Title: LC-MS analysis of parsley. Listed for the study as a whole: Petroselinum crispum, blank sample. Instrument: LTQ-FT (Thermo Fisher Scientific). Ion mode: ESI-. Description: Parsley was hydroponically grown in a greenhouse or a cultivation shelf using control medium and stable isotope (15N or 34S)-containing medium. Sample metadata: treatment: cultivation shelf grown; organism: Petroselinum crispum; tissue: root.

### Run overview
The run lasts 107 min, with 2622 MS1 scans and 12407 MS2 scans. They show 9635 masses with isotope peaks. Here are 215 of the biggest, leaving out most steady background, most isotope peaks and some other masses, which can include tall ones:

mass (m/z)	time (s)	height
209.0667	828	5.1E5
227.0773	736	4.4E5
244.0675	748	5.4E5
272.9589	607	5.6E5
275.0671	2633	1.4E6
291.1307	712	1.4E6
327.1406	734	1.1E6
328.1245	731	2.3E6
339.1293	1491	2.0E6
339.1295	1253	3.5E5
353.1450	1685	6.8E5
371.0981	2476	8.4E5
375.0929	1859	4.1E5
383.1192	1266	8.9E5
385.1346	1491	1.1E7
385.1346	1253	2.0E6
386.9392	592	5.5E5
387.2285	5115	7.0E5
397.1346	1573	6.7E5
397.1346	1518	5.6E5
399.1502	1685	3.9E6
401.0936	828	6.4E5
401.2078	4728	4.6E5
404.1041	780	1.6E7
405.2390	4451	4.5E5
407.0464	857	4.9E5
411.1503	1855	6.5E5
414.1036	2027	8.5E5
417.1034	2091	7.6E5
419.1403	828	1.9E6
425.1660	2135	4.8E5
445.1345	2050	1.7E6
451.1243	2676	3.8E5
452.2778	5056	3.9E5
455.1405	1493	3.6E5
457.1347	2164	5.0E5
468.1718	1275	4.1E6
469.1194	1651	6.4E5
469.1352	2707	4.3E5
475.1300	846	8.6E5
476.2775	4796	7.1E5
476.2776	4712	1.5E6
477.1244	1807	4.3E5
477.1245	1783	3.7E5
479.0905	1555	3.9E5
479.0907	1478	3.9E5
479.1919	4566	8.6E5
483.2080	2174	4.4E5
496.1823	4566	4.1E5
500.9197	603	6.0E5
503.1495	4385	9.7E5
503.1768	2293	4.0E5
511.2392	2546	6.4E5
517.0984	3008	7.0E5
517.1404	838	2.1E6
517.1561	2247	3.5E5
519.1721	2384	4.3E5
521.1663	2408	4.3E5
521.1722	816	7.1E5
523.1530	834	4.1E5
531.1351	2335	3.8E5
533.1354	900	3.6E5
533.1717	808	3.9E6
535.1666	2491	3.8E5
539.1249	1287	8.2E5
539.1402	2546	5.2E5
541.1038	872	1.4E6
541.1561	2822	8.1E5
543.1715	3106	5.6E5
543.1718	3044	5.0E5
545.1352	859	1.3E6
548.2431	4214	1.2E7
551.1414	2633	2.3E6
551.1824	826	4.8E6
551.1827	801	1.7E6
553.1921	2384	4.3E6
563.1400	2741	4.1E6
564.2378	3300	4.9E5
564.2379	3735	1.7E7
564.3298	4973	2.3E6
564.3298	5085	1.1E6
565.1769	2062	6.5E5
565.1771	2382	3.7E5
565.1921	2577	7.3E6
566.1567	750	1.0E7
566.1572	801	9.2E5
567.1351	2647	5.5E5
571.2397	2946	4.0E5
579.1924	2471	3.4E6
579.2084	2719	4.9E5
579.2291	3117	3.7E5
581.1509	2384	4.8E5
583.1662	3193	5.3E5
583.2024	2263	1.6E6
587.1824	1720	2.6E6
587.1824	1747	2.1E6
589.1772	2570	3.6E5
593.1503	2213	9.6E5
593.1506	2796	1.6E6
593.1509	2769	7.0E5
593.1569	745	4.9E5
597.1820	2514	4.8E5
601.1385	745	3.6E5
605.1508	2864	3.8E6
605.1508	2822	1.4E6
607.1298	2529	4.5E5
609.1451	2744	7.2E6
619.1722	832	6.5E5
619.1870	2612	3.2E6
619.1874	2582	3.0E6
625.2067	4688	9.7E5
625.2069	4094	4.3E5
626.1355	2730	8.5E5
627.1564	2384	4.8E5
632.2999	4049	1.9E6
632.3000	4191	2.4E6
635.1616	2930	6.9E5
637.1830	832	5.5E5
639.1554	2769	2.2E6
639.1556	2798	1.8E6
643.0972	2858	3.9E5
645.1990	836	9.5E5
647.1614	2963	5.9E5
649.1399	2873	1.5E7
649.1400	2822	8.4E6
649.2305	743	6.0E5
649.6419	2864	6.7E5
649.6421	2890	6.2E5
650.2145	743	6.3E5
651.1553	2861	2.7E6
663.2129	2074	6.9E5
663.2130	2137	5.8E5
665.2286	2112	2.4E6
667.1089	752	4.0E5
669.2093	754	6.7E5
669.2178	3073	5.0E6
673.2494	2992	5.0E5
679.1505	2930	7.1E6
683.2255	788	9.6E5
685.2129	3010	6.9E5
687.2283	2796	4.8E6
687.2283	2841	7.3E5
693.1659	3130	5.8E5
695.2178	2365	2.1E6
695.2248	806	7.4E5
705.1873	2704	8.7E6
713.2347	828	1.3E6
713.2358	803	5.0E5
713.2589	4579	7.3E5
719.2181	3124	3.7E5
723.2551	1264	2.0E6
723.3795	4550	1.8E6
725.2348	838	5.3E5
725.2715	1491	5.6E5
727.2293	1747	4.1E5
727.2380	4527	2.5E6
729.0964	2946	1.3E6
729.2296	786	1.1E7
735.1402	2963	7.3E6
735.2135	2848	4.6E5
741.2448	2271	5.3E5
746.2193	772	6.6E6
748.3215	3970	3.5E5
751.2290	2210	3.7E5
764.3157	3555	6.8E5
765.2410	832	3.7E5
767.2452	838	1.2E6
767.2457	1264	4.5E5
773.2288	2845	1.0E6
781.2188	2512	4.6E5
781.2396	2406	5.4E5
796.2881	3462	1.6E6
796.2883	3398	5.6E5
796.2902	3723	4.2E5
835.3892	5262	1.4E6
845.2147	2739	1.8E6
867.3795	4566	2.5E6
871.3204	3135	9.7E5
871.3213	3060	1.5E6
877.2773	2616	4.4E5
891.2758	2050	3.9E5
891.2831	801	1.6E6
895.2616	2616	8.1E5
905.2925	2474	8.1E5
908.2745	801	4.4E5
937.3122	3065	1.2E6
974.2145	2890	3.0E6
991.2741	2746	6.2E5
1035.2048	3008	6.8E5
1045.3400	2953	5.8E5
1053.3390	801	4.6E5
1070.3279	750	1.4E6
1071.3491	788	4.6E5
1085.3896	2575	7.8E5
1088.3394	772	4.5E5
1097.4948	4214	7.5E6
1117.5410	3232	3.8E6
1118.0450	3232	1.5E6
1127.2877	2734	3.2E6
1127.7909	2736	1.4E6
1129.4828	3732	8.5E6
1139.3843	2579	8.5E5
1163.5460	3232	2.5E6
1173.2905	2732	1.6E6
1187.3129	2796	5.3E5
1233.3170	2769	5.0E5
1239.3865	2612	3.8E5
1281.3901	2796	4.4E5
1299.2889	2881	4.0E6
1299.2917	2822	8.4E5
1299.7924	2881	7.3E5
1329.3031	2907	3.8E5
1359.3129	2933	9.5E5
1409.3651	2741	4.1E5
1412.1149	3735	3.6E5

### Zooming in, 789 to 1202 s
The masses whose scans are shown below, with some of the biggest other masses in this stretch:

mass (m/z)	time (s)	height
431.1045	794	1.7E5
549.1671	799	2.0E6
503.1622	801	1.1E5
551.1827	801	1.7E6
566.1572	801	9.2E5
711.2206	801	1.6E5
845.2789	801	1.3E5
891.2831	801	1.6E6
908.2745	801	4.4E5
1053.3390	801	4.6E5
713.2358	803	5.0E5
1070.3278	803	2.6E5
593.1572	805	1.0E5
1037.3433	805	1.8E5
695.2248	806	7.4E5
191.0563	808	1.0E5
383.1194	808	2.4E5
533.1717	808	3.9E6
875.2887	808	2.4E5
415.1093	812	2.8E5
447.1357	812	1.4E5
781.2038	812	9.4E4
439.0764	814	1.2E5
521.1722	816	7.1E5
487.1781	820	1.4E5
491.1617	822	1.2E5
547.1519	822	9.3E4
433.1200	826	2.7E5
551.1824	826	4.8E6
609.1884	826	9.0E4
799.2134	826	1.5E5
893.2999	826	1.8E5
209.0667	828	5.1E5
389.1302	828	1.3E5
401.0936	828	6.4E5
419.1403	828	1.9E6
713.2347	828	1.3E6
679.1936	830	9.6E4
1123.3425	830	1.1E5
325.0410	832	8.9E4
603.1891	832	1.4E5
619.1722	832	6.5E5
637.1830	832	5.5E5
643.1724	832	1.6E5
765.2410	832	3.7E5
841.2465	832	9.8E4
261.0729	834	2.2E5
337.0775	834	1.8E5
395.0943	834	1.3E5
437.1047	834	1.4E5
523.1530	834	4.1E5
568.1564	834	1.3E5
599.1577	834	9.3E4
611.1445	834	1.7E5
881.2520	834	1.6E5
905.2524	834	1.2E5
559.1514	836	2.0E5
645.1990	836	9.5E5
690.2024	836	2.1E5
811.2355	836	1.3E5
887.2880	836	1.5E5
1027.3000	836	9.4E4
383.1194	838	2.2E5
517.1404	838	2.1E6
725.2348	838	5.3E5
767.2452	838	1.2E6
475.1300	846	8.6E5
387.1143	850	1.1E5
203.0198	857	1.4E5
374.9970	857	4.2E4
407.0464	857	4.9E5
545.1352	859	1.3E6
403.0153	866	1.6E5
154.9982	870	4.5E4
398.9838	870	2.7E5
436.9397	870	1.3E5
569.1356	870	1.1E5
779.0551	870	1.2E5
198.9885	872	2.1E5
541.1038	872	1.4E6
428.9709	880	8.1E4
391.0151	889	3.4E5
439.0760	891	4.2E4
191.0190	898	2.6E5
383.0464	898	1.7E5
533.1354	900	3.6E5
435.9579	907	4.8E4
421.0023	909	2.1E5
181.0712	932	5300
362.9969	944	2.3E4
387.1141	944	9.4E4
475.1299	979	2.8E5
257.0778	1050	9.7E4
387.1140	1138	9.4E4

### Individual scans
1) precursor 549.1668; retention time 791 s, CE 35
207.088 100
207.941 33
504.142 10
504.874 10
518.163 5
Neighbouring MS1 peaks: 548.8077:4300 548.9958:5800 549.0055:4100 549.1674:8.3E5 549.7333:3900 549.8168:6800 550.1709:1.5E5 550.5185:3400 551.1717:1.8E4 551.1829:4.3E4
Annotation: Tentative composition C19H33O18-. This scan alone may not settle the call. Confidence 0.84.
Annotated peaks:
  207.088 = C8H15O6-
Structure candidates for C18H32O16 [M+HCOO]-, most likely first:
  Melezitose, OCC1OC(OC2C(O)C(CO)OC2(CO)OC2OC(CO)C(O)C(O)C2O)C(O)C(O)C1O, p=0.19
  something else, p=0.81

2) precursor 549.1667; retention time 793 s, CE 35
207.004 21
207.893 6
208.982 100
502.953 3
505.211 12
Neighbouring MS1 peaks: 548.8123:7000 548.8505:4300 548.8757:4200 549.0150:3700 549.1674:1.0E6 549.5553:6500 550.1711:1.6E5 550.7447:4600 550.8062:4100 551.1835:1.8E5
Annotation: Tentative composition C19H33O18-. This scan alone may not settle the call. Much of the strong signal is not assigned to this ion.

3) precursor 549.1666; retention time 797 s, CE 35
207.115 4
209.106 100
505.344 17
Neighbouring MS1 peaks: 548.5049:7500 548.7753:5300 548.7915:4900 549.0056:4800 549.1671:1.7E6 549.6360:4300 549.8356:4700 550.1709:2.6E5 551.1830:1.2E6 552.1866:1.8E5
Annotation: Tentative composition C19H33O18-. This scan alone may not settle the call. Much of the strong signal is not assigned to this ion.

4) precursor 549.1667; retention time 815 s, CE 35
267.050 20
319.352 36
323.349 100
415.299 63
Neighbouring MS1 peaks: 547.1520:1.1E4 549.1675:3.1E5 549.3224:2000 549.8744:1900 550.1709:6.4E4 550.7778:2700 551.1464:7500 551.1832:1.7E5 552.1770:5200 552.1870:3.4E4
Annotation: Tentative composition C19H33O18-. Much of the strong signal is not assigned to this ion.

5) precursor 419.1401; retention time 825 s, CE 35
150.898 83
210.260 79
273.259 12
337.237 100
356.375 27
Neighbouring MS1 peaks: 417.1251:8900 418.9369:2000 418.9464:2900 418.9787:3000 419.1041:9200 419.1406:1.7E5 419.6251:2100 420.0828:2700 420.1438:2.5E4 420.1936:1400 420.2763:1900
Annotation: Tentative composition C14H27O14-. Another ion of the same compound would help confirm this. Much of the strong signal is not assigned to this ion.

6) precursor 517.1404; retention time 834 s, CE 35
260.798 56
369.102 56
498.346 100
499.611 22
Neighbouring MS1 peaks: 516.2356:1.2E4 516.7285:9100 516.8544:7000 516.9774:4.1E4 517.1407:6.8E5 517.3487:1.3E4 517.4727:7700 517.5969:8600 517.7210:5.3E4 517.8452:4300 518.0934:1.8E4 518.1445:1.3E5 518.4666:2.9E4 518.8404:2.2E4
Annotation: Tentative composition C18H29O17-. Much of the strong signal is not assigned to this ion.

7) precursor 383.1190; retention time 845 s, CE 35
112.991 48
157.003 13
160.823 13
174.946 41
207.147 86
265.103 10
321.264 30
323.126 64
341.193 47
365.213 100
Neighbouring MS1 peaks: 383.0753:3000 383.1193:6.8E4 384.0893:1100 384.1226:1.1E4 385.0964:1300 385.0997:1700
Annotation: Tentative composition C14H23O12-. Another ion of the same compound would help confirm this. Much of the strong signal is not assigned to this ion.

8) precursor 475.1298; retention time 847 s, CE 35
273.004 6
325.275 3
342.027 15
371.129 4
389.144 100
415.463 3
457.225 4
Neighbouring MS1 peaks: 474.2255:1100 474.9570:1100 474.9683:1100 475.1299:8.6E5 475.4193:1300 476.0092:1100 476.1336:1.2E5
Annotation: Tentative formulas, best first: C27H21F2N2O2S- 0.53; C24H22F3N2O3S- 0.46. If right, neutral C27H22F2N2O2S, [M-H]-. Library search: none.

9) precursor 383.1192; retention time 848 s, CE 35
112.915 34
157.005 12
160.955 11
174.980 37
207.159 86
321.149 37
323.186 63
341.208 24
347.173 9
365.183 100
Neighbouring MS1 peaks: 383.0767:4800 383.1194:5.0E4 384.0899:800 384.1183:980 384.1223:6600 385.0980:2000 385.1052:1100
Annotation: Tentative composition C14H23O12-. Another ion of the same compound would help confirm this. Much of the strong signal is not assigned to this ion.

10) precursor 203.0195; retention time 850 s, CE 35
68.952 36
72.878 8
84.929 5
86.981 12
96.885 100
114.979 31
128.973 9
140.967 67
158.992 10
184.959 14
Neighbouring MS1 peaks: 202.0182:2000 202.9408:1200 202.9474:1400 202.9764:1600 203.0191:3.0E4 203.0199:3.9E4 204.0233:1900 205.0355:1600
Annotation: Likely inorganic or metal-containing ion. Confidence 0.65.

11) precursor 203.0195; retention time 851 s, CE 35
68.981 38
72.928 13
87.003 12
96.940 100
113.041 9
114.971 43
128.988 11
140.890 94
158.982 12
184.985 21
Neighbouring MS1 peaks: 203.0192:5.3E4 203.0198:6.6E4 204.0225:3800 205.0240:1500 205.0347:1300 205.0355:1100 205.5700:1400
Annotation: Likely inorganic or metal-containing ion. Confidence 0.65.

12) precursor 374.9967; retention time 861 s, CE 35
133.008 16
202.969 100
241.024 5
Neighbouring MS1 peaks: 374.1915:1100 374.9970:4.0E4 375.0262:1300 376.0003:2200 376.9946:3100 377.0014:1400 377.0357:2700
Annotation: Likely inorganic or metal-containing ion. This scan alone may not settle the call. Confidence 0.78.

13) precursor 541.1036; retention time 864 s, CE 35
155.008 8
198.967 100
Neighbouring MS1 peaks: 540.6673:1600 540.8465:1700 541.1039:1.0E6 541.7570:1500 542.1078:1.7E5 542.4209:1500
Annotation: Tentatively elismetrep, O=C(O)c1ccc(S(=O)(=O)N(Cc2ccc(OC(F)(F)F)cc2)c2ncc3ccccc3c2C2CC2)cc1 (C27H21F3N2O5S, [M-H]-). Confidence 0.55.
Structure candidates for C27H21F3N2O5S [M-H]-, most likely first:
  elismetrep, O=C(O)c1ccc(S(=O)(=O)N(Cc2ccc(OC(F)(F)F)cc2)c2ncc3ccccc3c2C2CC2)cc1, p=0.55
  something else, p=0.45

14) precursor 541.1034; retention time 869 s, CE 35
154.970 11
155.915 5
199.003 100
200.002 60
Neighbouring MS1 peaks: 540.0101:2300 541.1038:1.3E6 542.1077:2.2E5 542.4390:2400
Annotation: Tentative formulas, best first: C13H26N4O17P- 0.39. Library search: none.

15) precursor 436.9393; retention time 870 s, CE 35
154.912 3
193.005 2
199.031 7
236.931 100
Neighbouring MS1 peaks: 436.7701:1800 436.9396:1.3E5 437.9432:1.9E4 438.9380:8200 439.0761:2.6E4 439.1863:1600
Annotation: Likely inorganic or metal-containing ion. Confidence 0.65.

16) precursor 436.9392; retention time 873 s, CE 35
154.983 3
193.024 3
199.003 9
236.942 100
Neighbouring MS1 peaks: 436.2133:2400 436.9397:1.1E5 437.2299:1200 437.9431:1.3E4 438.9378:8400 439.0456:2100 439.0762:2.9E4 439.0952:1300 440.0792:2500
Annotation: Likely inorganic or metal-containing ion. Confidence 0.65.

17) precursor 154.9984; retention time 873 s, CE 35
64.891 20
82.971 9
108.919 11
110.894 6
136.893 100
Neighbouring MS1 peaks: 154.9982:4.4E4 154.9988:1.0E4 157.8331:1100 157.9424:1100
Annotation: Tentative composition C6H3O5-. This scan alone may not settle the call. Much of the strong signal is not assigned to this ion.

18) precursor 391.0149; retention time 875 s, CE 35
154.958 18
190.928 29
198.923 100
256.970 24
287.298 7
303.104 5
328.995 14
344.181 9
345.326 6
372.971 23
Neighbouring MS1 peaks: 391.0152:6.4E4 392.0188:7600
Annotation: Likely inorganic or metal-containing ion. Confidence 0.65.

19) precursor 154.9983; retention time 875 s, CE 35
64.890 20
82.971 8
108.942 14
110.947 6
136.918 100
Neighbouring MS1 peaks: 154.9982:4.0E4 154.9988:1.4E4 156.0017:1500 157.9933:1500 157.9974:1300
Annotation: Tentative composition C6H3O5-. Much of the strong signal is not assigned to this ion.

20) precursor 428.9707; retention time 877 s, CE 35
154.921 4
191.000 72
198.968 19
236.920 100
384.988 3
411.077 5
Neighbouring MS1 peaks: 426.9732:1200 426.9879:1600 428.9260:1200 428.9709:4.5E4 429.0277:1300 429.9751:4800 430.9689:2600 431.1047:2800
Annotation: Tentative composition C14H9N2O10S2-. This scan alone may not settle the call. Much of the strong signal is not assigned to this ion.

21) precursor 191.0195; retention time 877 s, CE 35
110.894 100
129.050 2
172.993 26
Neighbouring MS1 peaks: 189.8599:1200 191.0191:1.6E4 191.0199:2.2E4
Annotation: Likely inorganic or metal-containing ion. Confidence 0.80.

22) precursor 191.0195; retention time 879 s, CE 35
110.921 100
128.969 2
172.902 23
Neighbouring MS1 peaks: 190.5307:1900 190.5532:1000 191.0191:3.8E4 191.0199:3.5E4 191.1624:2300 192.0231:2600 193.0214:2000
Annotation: Tentative composition C6H7O7-. This scan alone may not settle the call. Much of the strong signal is not assigned to this ion. The spectrum may be mixed.

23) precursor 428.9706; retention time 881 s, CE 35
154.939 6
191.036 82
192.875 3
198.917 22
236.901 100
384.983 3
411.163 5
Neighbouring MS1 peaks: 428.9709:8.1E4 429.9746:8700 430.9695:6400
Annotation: Tentative composition C14H9N2O10S2-. This scan alone may not settle the call.

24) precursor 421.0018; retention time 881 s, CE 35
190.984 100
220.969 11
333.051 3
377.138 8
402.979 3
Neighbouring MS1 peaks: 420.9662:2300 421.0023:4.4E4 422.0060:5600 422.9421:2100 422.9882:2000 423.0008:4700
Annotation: Likely inorganic or metal-containing ion. Confidence 0.65.

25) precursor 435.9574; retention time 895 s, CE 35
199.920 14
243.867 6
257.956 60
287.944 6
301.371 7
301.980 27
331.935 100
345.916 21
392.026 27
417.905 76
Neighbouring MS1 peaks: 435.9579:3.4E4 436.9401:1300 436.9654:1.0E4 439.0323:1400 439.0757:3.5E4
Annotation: Likely inorganic or metal-containing ion. Confidence 0.65.

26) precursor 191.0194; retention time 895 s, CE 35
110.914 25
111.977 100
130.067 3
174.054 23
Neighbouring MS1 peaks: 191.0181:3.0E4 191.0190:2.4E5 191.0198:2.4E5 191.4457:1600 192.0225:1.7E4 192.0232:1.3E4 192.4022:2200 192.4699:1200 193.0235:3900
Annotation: Tentative composition C6H7O7-. This scan alone may not settle the call. Much of the strong signal is not assigned to this ion. The spectrum may be mixed.

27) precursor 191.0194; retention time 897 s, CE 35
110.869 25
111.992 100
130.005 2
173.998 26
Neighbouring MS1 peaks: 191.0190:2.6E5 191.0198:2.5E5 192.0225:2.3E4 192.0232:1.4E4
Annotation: Likely inorganic or metal-containing ion. This scan alone may not settle the call. Confidence 0.78. The spectrum may be mixed.

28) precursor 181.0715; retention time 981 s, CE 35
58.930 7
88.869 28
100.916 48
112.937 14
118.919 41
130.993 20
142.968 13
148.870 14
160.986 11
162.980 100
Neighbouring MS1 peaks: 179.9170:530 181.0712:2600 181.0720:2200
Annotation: Tentative composition C6H13O6-. Much of the strong signal is not assigned to this ion.

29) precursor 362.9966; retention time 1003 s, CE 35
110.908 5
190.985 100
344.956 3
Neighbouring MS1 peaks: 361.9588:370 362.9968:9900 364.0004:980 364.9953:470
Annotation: Likely inorganic or metal-containing ion. Confidence 0.65.

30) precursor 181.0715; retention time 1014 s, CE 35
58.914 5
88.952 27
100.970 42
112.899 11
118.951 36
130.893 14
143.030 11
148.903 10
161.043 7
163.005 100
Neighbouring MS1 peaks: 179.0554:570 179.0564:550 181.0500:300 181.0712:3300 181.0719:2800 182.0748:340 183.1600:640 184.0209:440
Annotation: Tentative composition C6H13O6-. Much of the strong signal is not assigned to this ion. The spectrum may be mixed.

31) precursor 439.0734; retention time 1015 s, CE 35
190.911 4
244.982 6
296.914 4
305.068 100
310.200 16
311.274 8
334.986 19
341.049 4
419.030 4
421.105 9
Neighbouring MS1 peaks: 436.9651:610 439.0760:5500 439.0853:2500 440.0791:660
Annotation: Tentative formulas, best first: C23H14F3N2O2S- 0.43. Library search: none.

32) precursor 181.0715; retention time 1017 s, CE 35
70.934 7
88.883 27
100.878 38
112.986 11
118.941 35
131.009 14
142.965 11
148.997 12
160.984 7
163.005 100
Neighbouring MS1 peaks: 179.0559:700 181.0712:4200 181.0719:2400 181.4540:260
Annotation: Tentative composition C6H13O6-. This scan alone may not settle the call. Much of the strong signal is not assigned to this ion.

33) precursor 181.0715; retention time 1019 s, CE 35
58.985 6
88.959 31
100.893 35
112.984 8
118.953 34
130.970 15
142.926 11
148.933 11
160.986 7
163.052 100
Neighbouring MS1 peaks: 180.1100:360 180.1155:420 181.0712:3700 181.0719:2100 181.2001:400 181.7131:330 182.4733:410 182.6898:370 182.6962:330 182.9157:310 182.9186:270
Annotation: Tentative composition C6H13O6-. This scan alone may not settle the call. Much of the strong signal is not assigned to this ion.

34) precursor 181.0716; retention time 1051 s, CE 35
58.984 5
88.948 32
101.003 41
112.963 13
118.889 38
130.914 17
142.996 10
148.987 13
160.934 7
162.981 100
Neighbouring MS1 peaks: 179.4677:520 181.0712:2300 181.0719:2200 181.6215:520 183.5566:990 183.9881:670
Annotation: Tentative composition C6H13O6-. Much of the strong signal is not assigned to this ion. The spectrum may be mixed.

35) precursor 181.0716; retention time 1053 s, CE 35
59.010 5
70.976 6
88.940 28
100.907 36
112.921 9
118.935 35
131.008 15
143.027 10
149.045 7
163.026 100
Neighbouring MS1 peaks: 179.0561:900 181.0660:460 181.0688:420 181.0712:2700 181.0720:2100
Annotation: Tentative composition C6H13O6-. Much of the strong signal is not assigned to this ion. The spectrum may be mixed.

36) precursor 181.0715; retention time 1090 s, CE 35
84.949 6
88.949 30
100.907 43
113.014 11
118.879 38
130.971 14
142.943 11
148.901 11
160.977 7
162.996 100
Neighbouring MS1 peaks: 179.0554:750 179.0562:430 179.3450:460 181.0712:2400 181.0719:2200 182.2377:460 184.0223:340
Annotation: Tentative composition C6H13O6-. This scan alone may not settle the call. Much of the strong signal is not assigned to this ion.

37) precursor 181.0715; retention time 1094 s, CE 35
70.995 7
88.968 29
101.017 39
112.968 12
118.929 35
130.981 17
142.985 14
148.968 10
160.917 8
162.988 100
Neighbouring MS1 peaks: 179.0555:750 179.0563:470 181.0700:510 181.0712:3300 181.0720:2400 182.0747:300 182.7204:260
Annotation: Tentative composition C6H13O6-. Much of the strong signal is not assigned to this ion.

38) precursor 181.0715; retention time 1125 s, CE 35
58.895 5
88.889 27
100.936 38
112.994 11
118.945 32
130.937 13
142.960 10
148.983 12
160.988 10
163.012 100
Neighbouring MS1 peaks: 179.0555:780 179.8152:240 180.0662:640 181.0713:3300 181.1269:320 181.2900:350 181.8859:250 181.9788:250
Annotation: Ion formula C6H13O6-; adduct and structure open. This scan alone may not settle the call. Much of the strong signal is not assigned to this ion.

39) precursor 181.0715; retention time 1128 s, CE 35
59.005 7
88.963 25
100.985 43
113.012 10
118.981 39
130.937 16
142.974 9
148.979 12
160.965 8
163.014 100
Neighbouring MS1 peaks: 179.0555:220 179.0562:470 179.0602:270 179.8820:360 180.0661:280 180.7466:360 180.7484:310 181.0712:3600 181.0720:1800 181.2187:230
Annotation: Ion formula C6H13O6-; adduct and structure open. This scan alone may not settle the call. Much of the strong signal is not assigned to this ion.

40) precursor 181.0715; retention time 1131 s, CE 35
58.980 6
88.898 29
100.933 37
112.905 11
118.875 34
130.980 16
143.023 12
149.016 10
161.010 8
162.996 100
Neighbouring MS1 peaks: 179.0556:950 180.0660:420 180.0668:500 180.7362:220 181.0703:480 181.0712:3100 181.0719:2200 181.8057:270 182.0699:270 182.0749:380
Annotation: Ion formula C6H13O6-; adduct and structure open. This scan alone may not settle the call. Much of the strong signal is not assigned to this ion. The spectrum may be mixed.

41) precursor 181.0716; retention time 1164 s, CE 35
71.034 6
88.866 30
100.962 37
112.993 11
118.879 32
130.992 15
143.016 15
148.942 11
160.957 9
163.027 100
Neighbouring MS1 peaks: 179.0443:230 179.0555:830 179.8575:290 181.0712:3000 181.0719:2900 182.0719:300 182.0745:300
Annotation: Tentative composition C6H13O6-. Much of the strong signal is not assigned to this ion. The spectrum may be mixed.

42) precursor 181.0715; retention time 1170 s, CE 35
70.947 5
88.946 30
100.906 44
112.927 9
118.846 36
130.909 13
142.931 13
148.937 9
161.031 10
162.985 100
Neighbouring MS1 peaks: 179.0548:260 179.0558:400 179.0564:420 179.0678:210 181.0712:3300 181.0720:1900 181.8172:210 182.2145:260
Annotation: Ion formula C6H13O6-; adduct and structure open. This scan alone may not settle the call. Much of the strong signal is not assigned to this ion.

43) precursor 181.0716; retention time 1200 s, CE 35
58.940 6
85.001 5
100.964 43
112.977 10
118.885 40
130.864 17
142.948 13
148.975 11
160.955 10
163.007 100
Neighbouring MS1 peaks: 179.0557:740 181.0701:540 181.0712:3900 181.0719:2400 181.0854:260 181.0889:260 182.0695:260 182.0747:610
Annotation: Tentative composition C6H13O6-. Much of the strong signal is not assigned to this ion.

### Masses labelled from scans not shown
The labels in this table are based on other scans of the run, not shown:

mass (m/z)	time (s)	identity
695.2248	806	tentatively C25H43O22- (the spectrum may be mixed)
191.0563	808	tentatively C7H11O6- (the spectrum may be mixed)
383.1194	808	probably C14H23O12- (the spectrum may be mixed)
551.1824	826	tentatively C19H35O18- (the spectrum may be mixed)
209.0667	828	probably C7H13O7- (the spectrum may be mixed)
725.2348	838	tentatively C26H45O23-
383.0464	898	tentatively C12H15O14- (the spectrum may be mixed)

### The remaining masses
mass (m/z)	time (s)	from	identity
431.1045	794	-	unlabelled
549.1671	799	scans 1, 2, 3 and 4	tentatively C19H33O18-, which with 503.1622 and 566.1572 fits [M+HCOO]- of C18H32O16
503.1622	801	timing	probably [M-H]- of the molecule that gives 549.1671 (tentatively C18H32O16)
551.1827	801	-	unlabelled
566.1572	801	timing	probably [M+NO3]- of the molecule that gives 549.1671 (tentatively C18H32O16)
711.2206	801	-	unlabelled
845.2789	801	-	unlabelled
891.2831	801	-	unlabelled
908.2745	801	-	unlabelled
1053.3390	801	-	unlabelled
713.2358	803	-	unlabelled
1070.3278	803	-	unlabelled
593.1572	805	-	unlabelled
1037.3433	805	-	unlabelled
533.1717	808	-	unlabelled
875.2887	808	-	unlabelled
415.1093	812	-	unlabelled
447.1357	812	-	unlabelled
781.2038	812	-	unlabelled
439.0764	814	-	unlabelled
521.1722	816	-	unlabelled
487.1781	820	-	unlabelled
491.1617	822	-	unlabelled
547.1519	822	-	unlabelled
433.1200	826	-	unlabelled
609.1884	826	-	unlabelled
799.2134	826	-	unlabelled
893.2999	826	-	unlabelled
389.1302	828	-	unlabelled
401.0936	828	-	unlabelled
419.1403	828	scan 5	tentatively C14H27O14- (the spectrum may be mixed)
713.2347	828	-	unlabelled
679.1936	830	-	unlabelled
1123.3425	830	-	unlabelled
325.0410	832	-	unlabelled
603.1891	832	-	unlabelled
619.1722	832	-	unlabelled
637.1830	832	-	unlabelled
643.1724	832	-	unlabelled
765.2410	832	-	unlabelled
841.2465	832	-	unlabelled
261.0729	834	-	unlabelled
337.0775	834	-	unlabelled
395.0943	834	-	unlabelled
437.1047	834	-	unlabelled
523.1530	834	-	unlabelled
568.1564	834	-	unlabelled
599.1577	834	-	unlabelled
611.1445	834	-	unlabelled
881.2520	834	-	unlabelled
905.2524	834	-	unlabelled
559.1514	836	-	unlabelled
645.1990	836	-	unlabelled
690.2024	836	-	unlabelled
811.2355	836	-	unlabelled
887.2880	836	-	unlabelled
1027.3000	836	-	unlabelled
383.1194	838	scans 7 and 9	tentatively C14H23O12- (the spectrum may be mixed)
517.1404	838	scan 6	tentatively C18H29O17- (the spectrum may be mixed)
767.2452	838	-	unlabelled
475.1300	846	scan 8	unlabelled
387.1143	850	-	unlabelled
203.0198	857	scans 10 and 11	probably an inorganic or metal-containing ion
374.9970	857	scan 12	probably an inorganic or metal-containing ion
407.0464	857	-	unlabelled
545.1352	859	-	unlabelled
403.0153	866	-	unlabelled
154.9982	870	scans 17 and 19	tentatively C6H3O5- (the spectrum may be mixed)
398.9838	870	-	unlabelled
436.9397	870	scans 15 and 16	probably an inorganic or metal-containing ion
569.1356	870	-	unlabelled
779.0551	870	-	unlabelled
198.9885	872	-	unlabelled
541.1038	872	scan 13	tentatively elismetrep, C27H21F3N2O5S [M-H]-
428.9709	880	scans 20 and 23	tentatively C14H9N2O10S2- (the spectrum may be mixed)
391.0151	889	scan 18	probably an inorganic or metal-containing ion
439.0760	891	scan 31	unlabelled
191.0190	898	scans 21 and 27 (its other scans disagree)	probably an inorganic or metal-containing ion
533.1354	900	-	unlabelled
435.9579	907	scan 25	probably an inorganic or metal-containing ion
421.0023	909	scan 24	probably an inorganic or metal-containing ion
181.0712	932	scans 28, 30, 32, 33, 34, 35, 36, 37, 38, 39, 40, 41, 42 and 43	tentatively C6H13O6- (the spectrum may be mixed)
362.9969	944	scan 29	probably an inorganic or metal-containing ion
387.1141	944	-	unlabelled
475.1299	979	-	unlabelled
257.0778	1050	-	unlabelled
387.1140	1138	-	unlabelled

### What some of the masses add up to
- At 799 s, 3 masses probably come from one molecule, C18H32O16: 549.1671 [M+HCOO]-, 503.1622 [M-H]- and 566.1572 [M+NO3]-.